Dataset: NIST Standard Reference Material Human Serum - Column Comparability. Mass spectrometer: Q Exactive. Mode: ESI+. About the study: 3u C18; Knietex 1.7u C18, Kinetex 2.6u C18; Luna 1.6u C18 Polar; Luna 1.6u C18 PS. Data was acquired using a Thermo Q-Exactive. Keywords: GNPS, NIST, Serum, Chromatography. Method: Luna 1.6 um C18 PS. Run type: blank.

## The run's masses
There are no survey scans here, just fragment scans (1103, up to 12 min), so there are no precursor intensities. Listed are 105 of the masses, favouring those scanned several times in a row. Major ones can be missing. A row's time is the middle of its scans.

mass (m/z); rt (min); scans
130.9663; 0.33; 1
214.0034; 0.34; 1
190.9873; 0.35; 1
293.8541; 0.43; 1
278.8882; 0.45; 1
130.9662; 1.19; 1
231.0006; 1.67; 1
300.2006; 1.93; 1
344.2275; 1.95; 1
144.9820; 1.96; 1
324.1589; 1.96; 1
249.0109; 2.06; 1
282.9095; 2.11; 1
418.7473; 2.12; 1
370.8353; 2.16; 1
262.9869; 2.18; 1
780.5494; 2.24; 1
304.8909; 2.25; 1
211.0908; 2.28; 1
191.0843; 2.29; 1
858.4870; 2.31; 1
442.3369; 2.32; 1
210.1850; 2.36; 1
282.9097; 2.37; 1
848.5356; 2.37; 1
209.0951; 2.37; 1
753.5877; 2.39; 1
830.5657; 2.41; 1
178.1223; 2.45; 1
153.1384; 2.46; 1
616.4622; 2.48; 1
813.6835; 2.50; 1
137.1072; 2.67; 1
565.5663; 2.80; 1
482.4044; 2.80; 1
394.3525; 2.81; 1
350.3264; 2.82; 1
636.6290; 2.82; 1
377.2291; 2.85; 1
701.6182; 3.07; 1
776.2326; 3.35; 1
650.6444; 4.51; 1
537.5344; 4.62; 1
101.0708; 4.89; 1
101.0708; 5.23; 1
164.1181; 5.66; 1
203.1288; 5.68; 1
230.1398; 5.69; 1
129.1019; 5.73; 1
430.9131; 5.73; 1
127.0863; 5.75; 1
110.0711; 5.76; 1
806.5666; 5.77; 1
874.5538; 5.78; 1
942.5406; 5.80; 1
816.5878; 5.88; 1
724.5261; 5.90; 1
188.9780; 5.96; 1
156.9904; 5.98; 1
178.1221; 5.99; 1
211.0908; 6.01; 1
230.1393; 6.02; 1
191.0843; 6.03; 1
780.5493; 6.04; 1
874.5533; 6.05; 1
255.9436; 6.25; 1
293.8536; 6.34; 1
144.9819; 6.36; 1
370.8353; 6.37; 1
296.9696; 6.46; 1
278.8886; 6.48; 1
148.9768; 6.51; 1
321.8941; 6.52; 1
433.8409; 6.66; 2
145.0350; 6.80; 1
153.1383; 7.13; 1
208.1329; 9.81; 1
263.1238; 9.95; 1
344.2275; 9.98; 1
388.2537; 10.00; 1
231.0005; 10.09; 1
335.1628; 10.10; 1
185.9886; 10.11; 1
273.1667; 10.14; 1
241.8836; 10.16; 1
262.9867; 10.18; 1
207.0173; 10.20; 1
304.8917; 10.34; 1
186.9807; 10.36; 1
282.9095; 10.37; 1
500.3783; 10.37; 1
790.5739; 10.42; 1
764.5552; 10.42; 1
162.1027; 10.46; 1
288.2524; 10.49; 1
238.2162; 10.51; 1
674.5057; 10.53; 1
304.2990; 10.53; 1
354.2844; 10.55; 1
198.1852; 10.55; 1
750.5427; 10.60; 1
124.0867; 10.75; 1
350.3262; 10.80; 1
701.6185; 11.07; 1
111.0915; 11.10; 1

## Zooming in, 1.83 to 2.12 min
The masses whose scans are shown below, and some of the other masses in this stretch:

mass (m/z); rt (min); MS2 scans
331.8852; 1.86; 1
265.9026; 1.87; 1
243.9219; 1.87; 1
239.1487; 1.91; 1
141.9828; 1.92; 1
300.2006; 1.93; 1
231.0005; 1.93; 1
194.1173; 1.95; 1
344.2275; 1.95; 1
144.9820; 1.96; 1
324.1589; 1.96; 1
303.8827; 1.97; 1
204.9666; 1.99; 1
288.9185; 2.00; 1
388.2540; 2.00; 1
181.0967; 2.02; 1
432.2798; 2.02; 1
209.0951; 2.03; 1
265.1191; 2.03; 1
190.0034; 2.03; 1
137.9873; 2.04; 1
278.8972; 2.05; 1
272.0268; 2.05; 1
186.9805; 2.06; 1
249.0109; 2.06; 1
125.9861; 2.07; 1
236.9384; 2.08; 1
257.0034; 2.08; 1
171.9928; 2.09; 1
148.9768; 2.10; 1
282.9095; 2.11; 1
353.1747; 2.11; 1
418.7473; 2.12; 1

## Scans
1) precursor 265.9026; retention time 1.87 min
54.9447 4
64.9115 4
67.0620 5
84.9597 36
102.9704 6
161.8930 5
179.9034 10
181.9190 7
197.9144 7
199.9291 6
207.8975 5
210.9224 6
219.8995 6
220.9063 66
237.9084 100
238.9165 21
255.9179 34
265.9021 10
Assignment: Reads as inorganic or metal-containing ion.

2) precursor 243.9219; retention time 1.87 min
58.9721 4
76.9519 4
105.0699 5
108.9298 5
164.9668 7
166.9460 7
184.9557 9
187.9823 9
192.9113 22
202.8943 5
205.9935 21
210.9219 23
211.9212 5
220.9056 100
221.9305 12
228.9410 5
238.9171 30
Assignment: Reads as inorganic or metal-containing ion.

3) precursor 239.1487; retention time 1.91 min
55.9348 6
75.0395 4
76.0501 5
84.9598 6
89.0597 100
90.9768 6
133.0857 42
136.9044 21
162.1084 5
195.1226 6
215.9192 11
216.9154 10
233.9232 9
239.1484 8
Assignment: Likely pentaethylene glycol, OCCOCCOCCOCCOCCO (C10H22O6, [M+H]+).
Assigned peaks: 89.0597 C4H9O2+ (C6H14O4 lost); 133.0857 C6H13O3+ (C4H10O3 lost); 195.1226 C8H19O5+ (C2H4O lost); 239.1484 C10H23O6+ precursor
Possible structures for C10H22O6 [M+H]+ (probability): pentaethylene glycol, OCCOCCOCCOCCOCCO: 0.72; none of these: 0.28

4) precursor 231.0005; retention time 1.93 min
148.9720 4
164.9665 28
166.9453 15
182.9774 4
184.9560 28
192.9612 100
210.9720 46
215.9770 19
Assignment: Reads as inorganic or metal-containing ion.

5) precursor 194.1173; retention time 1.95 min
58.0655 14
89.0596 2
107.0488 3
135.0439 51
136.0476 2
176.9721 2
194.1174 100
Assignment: Tentatively (4-carboxyphenyl)methyl-trimethylazanium, C[N+](C)(C)Cc1ccc(C(=O)O)cc1 or a related isomer (C11H16NO2, [M]+).
Assigned peaks: 58.0655 C3H8N+ (C8H8O2 lost); 107.0488 C7H7O+ (C4H9NO lost); 135.0439 C8H7O2+ (C3H9N lost); 194.1174 C11H16NO2+ precursor
Possible structures for C11H16NO2 [M]+ (probability): (4-carboxyphenyl)methyl-trimethylazanium, C[N+](C)(C)Cc1ccc(C(=O)O)cc1: 0.35; (3-carboxyphenyl)methyl-trimethylazanium, C[N+](C)(C)Cc1cccc(C(=O)O)c1: 0.06; none of these: 0.59

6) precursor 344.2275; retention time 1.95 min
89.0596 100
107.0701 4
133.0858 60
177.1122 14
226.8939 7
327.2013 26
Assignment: [M+NH4]+ of C14H30O8: heptaethylene glycol, OCCOCCOCCOCCOCCOCCOCCO, or an isomer much like it. Likely class: Organooxygen compounds.
Assigned peaks: 89.0596 C4H9O2+; 107.0701 C4H11O3+; 133.0858 C6H13O3+; 177.1122 C8H17O4+; 327.2013 C14H31O8+ (NH3 lost)
Possible structures for C14H30O8 [M+NH4]+ (probability): heptaethylene glycol, OCCOCCOCCOCCOCCOCCOCCO: 0.48; none of these: 0.52

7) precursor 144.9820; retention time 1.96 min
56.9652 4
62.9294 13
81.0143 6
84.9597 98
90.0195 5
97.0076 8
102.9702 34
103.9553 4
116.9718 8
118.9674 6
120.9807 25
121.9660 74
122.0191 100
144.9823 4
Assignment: Reads as inorganic or metal-containing ion.

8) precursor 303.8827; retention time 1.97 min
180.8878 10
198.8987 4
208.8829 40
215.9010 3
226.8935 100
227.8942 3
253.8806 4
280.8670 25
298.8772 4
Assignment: Reads as inorganic or metal-containing ion.

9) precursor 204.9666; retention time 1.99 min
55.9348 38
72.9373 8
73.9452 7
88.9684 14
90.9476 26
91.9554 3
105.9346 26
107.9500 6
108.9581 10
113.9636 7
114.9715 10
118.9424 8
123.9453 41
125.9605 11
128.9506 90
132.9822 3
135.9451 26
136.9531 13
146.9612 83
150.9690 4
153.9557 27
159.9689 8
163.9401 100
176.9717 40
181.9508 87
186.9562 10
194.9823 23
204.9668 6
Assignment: Reads as inorganic or metal-containing ion.

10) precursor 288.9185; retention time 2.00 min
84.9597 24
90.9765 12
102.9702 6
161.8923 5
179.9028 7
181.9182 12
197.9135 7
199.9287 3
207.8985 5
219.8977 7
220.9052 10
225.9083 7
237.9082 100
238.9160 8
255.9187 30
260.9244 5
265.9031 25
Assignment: Reads as inorganic or metal-containing ion.

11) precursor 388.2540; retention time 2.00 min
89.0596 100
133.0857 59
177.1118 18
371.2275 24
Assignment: [M+NH4]+ of C16H34O9; best candidate, uncertain: Octaethylene glycol, OCCOCCOCCOCCOCCOCCOCCOCCO. Likely class: Organooxygen compounds.
Assigned peaks: 89.0596 C4H9O2+; 133.0857 C6H13O3+; 177.1118 C8H17O4+; 371.2275 C16H35O9+ (NH3 lost)
Possible structures for C16H34O9 [M+NH4]+ (probability): Octaethylene glycol, OCCOCCOCCOCCOCCOCCOCCOCCO: 0.54; none of these: 0.46

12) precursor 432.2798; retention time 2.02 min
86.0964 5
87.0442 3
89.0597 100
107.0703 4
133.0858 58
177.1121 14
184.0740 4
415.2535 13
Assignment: [M+NH4]+ of C18H38O10: Nonaethylene glycol, OCCOCCOCCOCCOCCOCCOCCOCCOCCO, or an isomer much like it. Likely class: Organooxygen compounds.
Assigned peaks: 89.0597 C4H9O2+; 107.0703 C4H11O3+; 133.0858 C6H13O3+; 177.1121 C8H17O4+; 415.2535 C18H39O10+ (NH3 lost)
Possible structures for C18H38O10 [M+NH4]+ (probability): Nonaethylene glycol, OCCOCCOCCOCCOCCOCCOCCOCCOCCO: 0.44; none of these: 0.56

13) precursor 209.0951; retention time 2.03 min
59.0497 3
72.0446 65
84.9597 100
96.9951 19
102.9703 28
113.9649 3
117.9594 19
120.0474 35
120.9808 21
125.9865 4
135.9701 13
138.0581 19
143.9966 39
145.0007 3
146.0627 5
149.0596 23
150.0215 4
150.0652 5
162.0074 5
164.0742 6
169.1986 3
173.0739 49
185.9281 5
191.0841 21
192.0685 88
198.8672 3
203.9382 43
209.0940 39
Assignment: Precursor loses NH3 to 192.0685, H2O to 191.0841, 2 H2O to 173.0739. Formula: undetermined. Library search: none.

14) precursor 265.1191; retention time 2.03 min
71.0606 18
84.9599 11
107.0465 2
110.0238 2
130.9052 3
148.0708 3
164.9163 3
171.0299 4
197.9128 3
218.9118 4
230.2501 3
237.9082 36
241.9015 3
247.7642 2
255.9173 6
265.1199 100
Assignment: Formula: undetermined. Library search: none.

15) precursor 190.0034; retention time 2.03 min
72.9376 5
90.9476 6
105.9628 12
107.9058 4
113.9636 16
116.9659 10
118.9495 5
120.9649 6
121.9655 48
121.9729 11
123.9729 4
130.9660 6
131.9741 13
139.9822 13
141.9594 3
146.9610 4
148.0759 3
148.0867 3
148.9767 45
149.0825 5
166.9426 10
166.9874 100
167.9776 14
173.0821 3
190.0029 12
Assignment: Reads as inorganic or metal-containing ion.

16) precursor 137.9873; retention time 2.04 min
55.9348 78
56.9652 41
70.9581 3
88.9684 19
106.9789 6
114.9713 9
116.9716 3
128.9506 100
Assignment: Reads as inorganic or metal-containing ion.

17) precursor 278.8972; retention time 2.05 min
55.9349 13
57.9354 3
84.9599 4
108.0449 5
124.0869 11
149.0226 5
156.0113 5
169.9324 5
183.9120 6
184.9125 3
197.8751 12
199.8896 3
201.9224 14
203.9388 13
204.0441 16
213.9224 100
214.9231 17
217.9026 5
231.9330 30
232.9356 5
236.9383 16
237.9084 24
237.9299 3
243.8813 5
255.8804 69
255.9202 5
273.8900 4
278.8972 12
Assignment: Reads as inorganic or metal-containing ion.

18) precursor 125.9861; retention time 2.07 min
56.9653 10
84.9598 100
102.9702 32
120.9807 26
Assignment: Probably not a sample metabolite as such: calcium adduct ion, CaC3H4NO2+.

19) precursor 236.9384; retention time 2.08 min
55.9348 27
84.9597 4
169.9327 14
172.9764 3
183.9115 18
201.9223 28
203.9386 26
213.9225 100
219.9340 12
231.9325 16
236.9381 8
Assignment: Reads as inorganic or metal-containing ion.

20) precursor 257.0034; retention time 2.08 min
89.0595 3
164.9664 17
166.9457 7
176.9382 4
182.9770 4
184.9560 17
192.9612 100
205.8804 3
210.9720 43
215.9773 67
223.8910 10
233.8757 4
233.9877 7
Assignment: Reads as inorganic or metal-containing ion.

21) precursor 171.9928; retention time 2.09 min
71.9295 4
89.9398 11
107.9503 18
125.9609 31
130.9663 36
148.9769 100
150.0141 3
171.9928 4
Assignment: Reads as inorganic or metal-containing ion.

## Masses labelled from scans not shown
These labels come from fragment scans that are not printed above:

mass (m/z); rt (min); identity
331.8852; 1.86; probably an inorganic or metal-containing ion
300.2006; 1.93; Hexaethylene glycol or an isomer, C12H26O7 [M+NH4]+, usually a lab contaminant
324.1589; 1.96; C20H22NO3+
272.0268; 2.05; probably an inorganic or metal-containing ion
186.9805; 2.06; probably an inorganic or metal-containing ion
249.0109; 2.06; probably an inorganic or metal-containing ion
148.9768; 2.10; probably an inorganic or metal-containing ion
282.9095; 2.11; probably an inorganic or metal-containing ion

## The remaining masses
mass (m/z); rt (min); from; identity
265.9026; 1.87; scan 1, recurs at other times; probably an inorganic or metal-containing ion (perhaps background, or a peak's tail)
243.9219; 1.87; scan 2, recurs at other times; probably an inorganic or metal-containing ion (perhaps background, or a peak's tail)
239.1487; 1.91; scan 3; likely pentaethylene glycol, C10H22O6 [M+H]+, usually a lab contaminant
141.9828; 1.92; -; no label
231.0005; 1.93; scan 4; probably an inorganic or metal-containing ion
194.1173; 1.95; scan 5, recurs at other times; tentatively (4-carboxyphenyl)methyl-trimethylazanium or an isomer, C11H16NO2 [M]+, usually a lab contaminant (perhaps background, or a peak's tail)
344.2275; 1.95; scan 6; heptaethylene glycol or an isomer, C14H30O8 [M+NH4]+, usually a lab contaminant
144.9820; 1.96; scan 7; probably an inorganic or metal-containing ion
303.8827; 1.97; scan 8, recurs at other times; probably an inorganic or metal-containing ion (perhaps background, or a peak's tail)
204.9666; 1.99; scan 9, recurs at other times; probably an inorganic or metal-containing ion (perhaps background, or a peak's tail)
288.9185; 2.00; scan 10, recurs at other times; probably an inorganic or metal-containing ion (perhaps background, or a peak's tail)
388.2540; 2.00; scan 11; tentatively Octaethylene glycol, C16H34O9 [M+NH4]+, usually a lab contaminant
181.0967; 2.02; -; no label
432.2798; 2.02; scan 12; Nonaethylene glycol or an isomer, C18H38O10 [M+NH4]+, usually a lab contaminant
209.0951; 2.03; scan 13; no label
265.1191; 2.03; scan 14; no label
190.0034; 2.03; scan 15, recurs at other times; probably an inorganic or metal-containing ion (perhaps background, or a peak's tail)
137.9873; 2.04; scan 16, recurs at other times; probably an inorganic or metal-containing ion (perhaps background, or a peak's tail)
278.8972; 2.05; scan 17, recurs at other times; probably an inorganic or metal-containing ion (perhaps background, or a peak's tail)
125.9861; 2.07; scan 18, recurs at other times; probably a calcium adduct ion (perhaps background, or a peak's tail)
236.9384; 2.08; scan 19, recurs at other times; probably an inorganic or metal-containing ion (perhaps background, or a peak's tail)
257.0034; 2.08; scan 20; probably an inorganic or metal-containing ion
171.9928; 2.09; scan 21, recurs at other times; probably an inorganic or metal-containing ion (perhaps background, or a peak's tail)
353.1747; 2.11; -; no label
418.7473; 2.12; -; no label